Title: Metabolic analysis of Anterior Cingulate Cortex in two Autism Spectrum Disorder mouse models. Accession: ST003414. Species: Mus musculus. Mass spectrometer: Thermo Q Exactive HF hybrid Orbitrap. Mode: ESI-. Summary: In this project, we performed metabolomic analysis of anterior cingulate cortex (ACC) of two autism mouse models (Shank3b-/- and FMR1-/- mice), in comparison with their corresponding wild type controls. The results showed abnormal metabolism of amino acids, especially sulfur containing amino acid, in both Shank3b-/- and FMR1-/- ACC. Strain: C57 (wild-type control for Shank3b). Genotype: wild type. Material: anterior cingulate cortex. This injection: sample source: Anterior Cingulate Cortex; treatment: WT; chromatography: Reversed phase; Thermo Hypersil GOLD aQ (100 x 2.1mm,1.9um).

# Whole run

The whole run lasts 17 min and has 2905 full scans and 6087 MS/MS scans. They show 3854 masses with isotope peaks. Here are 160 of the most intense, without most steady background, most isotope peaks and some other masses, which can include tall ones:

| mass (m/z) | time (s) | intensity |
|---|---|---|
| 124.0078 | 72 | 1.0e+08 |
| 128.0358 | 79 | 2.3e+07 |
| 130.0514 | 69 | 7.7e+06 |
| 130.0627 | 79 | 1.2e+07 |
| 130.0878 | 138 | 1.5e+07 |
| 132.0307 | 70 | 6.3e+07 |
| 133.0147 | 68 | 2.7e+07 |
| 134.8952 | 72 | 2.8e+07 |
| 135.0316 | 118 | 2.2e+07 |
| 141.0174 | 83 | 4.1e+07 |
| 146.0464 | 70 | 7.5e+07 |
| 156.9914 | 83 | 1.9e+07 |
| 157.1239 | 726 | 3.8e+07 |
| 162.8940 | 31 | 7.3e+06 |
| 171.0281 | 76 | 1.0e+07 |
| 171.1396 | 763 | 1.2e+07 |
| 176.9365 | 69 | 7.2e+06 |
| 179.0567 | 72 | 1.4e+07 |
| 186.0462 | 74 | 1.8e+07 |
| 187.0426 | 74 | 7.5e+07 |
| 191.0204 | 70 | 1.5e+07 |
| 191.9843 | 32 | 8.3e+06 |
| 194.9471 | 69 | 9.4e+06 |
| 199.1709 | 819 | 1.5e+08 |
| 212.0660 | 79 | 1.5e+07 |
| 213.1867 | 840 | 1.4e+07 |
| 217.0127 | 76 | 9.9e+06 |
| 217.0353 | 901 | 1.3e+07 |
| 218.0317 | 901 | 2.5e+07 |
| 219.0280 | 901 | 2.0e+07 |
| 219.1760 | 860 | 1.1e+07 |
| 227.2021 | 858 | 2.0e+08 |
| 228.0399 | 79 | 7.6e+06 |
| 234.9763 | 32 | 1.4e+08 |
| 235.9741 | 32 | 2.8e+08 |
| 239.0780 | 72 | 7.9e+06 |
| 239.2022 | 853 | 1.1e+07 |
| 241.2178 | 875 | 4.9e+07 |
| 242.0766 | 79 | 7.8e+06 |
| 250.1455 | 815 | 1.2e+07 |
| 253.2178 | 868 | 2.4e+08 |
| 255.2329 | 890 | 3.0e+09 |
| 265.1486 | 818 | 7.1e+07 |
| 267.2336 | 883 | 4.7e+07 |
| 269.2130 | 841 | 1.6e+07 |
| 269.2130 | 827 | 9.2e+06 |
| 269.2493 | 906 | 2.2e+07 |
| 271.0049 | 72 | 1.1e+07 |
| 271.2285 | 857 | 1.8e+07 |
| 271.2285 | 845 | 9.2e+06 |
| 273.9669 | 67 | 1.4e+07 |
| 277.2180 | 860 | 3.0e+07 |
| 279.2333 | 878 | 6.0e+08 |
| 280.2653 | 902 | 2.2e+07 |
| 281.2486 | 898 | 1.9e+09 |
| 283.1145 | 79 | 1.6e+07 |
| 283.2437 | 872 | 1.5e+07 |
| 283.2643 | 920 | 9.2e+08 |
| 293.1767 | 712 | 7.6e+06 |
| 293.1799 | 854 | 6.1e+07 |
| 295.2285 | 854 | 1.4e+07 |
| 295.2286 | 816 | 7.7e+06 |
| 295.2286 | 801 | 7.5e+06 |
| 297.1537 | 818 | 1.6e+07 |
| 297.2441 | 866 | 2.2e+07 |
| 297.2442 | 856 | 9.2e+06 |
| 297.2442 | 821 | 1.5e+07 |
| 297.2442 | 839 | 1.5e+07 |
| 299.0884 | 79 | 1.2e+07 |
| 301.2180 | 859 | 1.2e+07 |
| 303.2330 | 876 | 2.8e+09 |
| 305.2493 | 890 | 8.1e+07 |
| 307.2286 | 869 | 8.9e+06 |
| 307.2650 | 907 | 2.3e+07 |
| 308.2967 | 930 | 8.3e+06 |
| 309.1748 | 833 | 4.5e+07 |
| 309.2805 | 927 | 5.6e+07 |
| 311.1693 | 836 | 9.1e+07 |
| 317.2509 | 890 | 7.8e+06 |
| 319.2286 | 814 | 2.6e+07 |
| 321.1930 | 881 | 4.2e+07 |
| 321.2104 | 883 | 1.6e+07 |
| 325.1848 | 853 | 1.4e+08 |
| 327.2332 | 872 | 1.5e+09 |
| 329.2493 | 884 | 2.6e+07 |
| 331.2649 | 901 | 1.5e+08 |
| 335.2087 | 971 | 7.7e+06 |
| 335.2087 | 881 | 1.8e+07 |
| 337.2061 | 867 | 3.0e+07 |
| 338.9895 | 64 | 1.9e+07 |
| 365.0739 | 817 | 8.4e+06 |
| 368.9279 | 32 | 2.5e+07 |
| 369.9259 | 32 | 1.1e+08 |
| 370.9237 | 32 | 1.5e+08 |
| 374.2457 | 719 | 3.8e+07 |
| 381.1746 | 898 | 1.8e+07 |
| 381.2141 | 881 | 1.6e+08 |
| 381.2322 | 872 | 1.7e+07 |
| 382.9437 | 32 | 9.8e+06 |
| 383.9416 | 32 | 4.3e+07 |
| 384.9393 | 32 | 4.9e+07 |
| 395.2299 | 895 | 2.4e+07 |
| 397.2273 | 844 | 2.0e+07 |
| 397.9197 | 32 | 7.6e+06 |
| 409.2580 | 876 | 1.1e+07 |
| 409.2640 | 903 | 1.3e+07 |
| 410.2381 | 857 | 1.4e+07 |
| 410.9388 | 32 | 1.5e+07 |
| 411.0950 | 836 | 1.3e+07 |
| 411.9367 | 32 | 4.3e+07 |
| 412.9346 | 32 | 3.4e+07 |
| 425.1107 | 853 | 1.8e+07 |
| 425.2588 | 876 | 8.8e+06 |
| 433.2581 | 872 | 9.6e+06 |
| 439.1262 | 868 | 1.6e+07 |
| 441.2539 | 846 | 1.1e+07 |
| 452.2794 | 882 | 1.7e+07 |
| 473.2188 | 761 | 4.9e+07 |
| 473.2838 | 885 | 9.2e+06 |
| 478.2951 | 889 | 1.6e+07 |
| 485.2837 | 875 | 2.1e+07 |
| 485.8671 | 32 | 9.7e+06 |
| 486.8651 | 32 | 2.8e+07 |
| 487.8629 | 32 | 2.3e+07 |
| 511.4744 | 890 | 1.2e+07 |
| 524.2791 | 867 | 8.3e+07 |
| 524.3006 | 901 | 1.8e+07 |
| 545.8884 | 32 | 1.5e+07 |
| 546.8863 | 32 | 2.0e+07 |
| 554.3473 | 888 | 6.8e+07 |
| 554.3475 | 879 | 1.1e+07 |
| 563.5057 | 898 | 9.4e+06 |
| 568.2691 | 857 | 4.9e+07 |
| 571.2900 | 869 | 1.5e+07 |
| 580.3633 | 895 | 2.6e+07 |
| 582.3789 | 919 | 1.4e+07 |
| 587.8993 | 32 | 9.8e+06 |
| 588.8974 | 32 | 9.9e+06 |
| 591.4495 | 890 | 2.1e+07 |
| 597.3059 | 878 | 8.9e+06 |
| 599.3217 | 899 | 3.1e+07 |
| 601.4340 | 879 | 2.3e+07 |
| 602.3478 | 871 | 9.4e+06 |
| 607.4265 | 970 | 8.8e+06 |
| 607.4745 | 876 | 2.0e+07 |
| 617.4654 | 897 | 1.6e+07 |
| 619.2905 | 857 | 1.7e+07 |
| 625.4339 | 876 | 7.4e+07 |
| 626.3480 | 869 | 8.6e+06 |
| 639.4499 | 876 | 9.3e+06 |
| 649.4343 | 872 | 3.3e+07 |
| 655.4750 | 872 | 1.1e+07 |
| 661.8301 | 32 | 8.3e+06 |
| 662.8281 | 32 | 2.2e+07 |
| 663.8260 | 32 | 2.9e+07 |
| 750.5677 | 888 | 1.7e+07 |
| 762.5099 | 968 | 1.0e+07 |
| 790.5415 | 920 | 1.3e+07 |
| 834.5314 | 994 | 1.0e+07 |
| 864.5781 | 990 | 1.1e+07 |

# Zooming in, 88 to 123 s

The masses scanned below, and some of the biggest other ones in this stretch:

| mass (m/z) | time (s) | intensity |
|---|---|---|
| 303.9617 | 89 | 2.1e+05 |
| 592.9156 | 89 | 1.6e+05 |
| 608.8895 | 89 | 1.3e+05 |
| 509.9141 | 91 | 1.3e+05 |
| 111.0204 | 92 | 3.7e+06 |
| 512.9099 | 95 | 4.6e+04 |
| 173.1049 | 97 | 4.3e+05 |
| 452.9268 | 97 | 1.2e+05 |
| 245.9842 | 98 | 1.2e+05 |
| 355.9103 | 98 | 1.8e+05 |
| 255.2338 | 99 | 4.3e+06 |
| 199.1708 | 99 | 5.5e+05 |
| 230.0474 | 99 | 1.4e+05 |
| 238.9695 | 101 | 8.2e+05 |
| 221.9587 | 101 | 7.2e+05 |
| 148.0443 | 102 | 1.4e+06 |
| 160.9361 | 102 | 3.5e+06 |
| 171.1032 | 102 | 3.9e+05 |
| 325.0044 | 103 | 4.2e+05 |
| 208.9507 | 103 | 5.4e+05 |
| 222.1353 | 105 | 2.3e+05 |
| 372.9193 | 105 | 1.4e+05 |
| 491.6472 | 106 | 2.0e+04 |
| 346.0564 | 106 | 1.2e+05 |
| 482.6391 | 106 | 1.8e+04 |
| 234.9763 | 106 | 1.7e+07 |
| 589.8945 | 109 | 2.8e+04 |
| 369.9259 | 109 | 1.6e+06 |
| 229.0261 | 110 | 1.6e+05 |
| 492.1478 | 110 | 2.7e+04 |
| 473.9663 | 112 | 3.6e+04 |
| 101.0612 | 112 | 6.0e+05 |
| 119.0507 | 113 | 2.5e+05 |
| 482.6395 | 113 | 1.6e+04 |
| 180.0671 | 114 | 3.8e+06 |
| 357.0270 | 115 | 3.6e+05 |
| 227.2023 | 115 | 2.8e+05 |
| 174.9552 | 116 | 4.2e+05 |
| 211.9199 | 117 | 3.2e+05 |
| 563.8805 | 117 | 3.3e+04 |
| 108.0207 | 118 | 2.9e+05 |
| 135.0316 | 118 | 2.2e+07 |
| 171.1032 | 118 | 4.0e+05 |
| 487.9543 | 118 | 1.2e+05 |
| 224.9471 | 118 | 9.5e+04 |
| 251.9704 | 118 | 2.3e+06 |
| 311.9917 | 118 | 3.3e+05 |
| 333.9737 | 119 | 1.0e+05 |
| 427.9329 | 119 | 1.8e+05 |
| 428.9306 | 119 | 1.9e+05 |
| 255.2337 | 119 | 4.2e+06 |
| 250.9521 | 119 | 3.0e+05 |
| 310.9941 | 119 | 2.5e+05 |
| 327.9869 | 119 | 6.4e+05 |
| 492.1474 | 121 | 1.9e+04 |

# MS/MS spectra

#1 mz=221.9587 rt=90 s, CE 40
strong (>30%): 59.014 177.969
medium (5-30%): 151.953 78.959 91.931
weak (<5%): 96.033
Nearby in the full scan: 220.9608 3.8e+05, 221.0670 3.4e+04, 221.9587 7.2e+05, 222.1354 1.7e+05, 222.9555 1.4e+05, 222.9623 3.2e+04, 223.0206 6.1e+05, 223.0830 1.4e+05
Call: Neutral losses: CO2 to 177.969.

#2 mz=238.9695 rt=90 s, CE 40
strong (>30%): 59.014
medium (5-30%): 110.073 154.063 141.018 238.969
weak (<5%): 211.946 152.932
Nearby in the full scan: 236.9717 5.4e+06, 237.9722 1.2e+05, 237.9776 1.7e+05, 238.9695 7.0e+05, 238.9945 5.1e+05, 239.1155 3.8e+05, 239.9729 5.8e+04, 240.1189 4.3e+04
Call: Formula candidates: C6H7O6S2-, score 0.59. The first would be C6H8O6S2 as [M-H]-. The spectrum may be mixed.

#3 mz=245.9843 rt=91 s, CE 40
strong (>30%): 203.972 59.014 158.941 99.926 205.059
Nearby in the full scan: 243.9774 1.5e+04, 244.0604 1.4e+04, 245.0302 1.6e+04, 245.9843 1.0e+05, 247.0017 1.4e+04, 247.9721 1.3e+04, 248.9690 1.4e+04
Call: Reads as inorganic or metal-containing ion. Confidence 0.80.

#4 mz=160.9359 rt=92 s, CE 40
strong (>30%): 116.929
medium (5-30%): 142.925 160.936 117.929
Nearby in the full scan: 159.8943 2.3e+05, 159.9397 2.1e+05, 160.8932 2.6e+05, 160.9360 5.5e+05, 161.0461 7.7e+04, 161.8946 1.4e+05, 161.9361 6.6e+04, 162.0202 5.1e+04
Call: Reads as inorganic or metal-containing ion. Confidence 0.80.

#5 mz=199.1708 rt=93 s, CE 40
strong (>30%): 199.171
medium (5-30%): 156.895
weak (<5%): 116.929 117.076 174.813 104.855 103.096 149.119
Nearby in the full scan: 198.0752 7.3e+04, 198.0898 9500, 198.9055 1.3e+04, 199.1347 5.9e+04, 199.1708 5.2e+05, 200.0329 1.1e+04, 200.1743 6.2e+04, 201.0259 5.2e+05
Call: Tentative composition C12H23O2-.

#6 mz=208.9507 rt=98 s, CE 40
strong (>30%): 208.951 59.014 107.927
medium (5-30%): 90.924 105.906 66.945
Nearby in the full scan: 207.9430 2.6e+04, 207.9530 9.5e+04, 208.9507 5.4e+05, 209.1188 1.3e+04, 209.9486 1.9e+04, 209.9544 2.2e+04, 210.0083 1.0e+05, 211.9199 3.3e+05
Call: Reads as inorganic or metal-containing ion. Confidence 0.65.

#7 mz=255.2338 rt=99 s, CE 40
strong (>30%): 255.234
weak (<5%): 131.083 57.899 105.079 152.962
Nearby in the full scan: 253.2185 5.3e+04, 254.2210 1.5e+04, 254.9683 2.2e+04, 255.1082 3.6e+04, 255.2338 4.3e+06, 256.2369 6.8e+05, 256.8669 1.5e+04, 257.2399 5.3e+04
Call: Tentative composition C16H31O2-.

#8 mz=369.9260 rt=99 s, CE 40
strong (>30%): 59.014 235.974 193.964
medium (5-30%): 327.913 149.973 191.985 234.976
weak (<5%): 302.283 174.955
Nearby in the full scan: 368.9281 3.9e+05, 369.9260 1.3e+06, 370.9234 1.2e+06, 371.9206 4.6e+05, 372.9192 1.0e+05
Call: Reads as inorganic or metal-containing ion. Confidence 0.80.

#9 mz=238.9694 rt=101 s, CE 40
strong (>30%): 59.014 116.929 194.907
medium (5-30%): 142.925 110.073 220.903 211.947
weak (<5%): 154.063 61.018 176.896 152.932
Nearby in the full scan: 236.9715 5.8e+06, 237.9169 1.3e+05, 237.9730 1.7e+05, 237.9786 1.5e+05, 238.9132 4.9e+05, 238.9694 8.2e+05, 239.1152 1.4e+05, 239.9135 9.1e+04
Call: Unassigned.

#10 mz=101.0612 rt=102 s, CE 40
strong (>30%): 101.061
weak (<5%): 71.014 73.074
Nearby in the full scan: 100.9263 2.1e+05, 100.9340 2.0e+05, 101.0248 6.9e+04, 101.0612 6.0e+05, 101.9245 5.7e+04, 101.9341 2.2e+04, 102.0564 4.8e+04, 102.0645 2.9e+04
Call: Likely formula C5H10O2 ([M-H]-, ion C5H9O2-). This scan alone may not settle the call. Confidence 0.72.
Candidates for C5H10O2 [M-H]-, with the chance of each: isovalerate, CC(C)CC(=O)O 0.28; 2-methylbutanoate, CCC(C)C(=O)O 0.08; 1-Hydroxy-2-pentanone, CCCC(=O)CO 0.05; not listed 0.59

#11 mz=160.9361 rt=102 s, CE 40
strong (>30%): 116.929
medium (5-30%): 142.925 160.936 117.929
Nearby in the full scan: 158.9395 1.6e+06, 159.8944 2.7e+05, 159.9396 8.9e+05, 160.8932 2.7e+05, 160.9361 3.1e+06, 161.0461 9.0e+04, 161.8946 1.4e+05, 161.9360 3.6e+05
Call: Reads as inorganic or metal-containing ion. Confidence 0.80.

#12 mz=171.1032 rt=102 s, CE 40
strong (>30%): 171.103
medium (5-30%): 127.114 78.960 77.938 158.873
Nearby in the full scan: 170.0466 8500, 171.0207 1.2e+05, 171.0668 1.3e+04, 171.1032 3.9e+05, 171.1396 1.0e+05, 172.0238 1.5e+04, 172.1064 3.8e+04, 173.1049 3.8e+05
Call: The ion is C9H15O3-.

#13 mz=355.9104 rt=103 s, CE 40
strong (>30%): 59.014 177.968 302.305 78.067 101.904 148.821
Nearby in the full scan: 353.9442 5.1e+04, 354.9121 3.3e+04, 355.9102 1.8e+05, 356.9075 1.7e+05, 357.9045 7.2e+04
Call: Reads as inorganic or metal-containing ion. This scan alone may not settle the call. Confidence 0.78.

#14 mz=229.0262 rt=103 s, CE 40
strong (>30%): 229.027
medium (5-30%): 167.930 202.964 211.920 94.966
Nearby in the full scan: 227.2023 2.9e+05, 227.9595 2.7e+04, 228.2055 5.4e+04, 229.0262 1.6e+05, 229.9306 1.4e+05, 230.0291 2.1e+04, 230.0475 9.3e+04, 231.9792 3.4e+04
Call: Reads as inorganic or metal-containing ion. Confidence 0.65.

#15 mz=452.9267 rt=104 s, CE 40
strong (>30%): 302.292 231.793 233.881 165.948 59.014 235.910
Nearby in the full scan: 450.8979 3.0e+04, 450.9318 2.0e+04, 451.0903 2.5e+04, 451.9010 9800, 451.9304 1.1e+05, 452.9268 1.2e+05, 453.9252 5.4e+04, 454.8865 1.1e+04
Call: Reads as inorganic or metal-containing ion. Confidence 0.65.

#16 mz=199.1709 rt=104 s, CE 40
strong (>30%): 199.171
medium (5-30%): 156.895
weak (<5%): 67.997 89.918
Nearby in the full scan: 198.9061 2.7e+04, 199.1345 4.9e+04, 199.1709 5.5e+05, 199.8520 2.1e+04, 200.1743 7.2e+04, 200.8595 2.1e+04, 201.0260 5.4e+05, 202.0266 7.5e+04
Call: The ion is C12H23O2-.

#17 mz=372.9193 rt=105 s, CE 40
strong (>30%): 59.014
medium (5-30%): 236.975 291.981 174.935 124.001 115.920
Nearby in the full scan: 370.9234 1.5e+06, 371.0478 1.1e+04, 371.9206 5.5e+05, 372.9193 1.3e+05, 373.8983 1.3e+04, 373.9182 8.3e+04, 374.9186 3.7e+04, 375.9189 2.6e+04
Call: No annotation.

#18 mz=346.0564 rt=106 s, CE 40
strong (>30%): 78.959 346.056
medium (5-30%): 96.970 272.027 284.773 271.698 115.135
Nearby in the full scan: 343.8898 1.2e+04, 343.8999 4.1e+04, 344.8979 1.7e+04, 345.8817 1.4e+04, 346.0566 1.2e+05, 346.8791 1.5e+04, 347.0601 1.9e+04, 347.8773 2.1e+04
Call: [M-H]- of C10H14N5O7P; best candidate, uncertain: adenosine 5'-monophosphate, Nc1ncnc2c1ncn2C1OC(COP(=O)(O)O)C(O)C1O. Confidence 0.55.
Candidates for C10H14N5O7P [M-H]-, with the chance of each: adenosine 5'-monophosphate, Nc1ncnc2c1ncn2C1OC(COP(=O)(O)O)C(O)C1O 0.55; not listed 0.45

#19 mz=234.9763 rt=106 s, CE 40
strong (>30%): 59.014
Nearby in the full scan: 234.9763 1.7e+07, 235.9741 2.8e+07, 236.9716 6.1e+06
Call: Formula candidates: C6H4ClN2O6-, score 0.11.

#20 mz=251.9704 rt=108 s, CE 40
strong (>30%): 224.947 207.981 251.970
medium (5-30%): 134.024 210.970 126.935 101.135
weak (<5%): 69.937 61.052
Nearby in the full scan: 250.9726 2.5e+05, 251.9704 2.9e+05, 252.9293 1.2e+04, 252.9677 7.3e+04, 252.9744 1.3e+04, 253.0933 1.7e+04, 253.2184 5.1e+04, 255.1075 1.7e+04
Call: Reads as inorganic or metal-containing ion. Confidence 0.80.

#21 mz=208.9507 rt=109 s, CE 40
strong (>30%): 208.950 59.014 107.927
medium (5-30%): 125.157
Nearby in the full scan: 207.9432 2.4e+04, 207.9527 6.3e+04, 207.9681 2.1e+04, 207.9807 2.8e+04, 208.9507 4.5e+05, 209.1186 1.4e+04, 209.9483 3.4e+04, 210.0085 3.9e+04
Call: Reads as inorganic or metal-containing ion. This scan alone may not settle the call. Confidence 0.78.

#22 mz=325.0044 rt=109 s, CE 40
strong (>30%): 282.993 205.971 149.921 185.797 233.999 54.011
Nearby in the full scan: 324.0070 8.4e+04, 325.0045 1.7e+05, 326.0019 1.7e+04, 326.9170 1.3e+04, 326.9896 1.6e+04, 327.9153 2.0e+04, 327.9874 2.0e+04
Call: Reads as inorganic or metal-containing ion. This scan alone may not settle the call. Confidence 0.78.

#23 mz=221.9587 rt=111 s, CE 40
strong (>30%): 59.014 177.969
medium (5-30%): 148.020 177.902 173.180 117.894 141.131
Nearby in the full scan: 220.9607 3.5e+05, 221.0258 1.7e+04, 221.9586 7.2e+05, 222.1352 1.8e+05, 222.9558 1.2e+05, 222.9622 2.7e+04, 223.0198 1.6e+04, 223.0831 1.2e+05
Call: Neutral losses: CO2 to 177.969.

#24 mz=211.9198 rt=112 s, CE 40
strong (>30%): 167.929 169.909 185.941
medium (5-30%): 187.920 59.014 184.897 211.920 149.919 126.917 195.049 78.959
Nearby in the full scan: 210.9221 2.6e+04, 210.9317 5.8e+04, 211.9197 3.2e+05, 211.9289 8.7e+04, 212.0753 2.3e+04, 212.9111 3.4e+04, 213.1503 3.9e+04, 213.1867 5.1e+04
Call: Reads as inorganic or metal-containing ion. Confidence 0.80.

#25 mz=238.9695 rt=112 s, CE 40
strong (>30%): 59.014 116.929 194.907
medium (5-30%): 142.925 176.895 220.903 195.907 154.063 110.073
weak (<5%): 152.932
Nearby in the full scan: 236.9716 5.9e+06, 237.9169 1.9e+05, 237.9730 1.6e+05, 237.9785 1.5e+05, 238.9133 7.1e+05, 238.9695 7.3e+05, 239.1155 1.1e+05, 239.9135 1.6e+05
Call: No confident match or formula. The spectrum may be mixed.

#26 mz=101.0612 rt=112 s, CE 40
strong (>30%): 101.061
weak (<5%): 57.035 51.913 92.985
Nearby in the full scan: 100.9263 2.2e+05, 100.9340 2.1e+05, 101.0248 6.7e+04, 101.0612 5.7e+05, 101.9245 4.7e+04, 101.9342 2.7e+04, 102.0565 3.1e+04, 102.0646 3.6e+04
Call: Likely formula C5H10O2 ([M-H]-, ion C5H9O2-).

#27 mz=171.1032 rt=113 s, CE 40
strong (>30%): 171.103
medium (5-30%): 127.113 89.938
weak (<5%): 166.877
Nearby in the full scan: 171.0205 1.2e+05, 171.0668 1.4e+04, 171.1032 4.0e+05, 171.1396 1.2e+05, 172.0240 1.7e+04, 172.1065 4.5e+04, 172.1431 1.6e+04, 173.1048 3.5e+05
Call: The ion is C9H15O3-.

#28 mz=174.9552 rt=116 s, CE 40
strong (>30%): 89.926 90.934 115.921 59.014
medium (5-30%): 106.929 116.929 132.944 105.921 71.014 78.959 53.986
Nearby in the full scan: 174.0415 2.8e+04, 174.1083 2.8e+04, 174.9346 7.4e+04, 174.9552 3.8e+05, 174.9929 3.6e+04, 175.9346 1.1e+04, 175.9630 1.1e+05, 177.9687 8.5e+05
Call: Reads as inorganic or metal-containing ion. Confidence 0.80.

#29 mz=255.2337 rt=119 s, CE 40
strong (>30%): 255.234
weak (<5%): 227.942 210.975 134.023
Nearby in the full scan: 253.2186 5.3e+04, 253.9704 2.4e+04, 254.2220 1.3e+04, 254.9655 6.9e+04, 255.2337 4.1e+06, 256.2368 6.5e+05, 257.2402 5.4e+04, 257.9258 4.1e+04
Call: Tentative composition C16H31O2-. This scan alone may not settle the call.

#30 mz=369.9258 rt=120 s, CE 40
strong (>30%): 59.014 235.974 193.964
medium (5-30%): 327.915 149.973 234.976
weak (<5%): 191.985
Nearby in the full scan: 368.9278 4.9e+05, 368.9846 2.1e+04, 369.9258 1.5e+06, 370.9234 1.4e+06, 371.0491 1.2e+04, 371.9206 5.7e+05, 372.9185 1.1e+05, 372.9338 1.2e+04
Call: Reads as inorganic or metal-containing ion. Confidence 0.80.

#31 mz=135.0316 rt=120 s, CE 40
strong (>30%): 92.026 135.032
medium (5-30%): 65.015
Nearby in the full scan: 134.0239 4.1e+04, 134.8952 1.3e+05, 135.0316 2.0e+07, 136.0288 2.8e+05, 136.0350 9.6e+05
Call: Likely formula C5H4N4O ([M-H]-, ion C5H3N4O-). Confidence 1.00. Class: Imidazopyrimidines.
Candidates for C5H4N4O [M-H]-, with the chance of each: Hypoxanthine, Oc1ncnc2nc[nH]c12 0.26; Allopurinol, Oc1ncnc2n[nH]cc12 0.16; 2-Hydroxypurine, O=c1ncc2[nH]cnc2[nH]1 0.05; not listed 0.53

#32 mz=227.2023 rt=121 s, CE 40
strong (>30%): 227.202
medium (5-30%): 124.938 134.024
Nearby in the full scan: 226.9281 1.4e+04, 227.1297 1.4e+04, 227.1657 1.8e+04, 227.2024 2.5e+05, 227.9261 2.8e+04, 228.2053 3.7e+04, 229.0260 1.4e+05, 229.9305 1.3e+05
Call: The ion is C14H27O2-. This scan alone may not settle the call.

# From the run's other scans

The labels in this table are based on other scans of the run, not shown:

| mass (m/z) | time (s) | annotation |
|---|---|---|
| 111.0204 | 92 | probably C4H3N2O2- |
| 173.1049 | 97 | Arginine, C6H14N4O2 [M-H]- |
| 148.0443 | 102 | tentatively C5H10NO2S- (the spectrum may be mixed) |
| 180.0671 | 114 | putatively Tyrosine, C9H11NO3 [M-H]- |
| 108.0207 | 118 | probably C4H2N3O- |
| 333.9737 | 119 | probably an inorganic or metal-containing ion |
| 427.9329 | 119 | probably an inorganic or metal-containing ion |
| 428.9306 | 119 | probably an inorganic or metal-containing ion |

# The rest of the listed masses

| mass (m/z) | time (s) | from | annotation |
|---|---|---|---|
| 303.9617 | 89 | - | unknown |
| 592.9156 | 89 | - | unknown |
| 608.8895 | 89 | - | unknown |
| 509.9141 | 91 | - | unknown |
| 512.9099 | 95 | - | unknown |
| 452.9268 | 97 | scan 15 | probably an inorganic or metal-containing ion |
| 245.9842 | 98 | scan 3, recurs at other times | probably an inorganic or metal-containing ion (perhaps background, or a peak's tail) |
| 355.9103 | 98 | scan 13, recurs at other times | probably an inorganic or metal-containing ion (perhaps background, or a peak's tail) |
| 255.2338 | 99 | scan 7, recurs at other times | tentatively C16H31O2- (perhaps background, or a peak's tail) |
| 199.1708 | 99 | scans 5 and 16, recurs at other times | tentatively C12H23O2- (perhaps background, or a peak's tail) |
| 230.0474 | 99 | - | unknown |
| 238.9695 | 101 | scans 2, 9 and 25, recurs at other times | unknown (perhaps background, or a peak's tail) |
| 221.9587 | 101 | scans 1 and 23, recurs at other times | unknown (perhaps background, or a peak's tail) |
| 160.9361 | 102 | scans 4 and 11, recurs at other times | probably an inorganic or metal-containing ion (perhaps background, or a peak's tail) |
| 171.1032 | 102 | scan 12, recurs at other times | probably C9H15O3- (perhaps background, or a peak's tail) |
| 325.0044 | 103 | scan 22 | probably an inorganic or metal-containing ion |
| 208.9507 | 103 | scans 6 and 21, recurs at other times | probably an inorganic or metal-containing ion (perhaps background, or a peak's tail) |
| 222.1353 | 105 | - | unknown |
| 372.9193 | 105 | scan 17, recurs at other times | unknown (perhaps background, or a peak's tail) |
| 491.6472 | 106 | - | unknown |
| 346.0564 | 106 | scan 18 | tentatively adenosine 5'-monophosphate, C10H14N5O7P [M-H]- |
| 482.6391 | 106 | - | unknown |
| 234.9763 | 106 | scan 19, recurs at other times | unknown (perhaps background, or a peak's tail) |
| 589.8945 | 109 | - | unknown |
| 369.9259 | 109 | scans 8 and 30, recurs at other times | probably an inorganic or metal-containing ion (perhaps background, or a peak's tail) |
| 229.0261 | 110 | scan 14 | probably an inorganic or metal-containing ion |
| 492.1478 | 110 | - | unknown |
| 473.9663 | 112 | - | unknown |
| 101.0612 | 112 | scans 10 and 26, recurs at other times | probably C5H10O2 [M-H]- (perhaps background, or a peak's tail) |
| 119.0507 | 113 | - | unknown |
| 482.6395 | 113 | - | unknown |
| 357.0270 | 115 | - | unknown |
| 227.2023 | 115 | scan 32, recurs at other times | probably C14H27O2- (perhaps background, or a peak's tail) |
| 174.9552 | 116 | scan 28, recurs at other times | probably an inorganic or metal-containing ion (perhaps background, or a peak's tail) |
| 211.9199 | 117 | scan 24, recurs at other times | probably an inorganic or metal-containing ion (perhaps background, or a peak's tail) |
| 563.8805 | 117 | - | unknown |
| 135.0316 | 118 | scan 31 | probably C5H4N4O [M-H]- |
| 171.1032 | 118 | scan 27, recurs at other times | probably C9H15O3- (perhaps background, or a peak's tail) |
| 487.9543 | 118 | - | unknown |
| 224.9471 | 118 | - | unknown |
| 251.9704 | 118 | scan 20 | probably an inorganic or metal-containing ion |
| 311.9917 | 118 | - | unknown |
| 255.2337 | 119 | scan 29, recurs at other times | tentatively C16H31O2- (perhaps background, or a peak's tail) |
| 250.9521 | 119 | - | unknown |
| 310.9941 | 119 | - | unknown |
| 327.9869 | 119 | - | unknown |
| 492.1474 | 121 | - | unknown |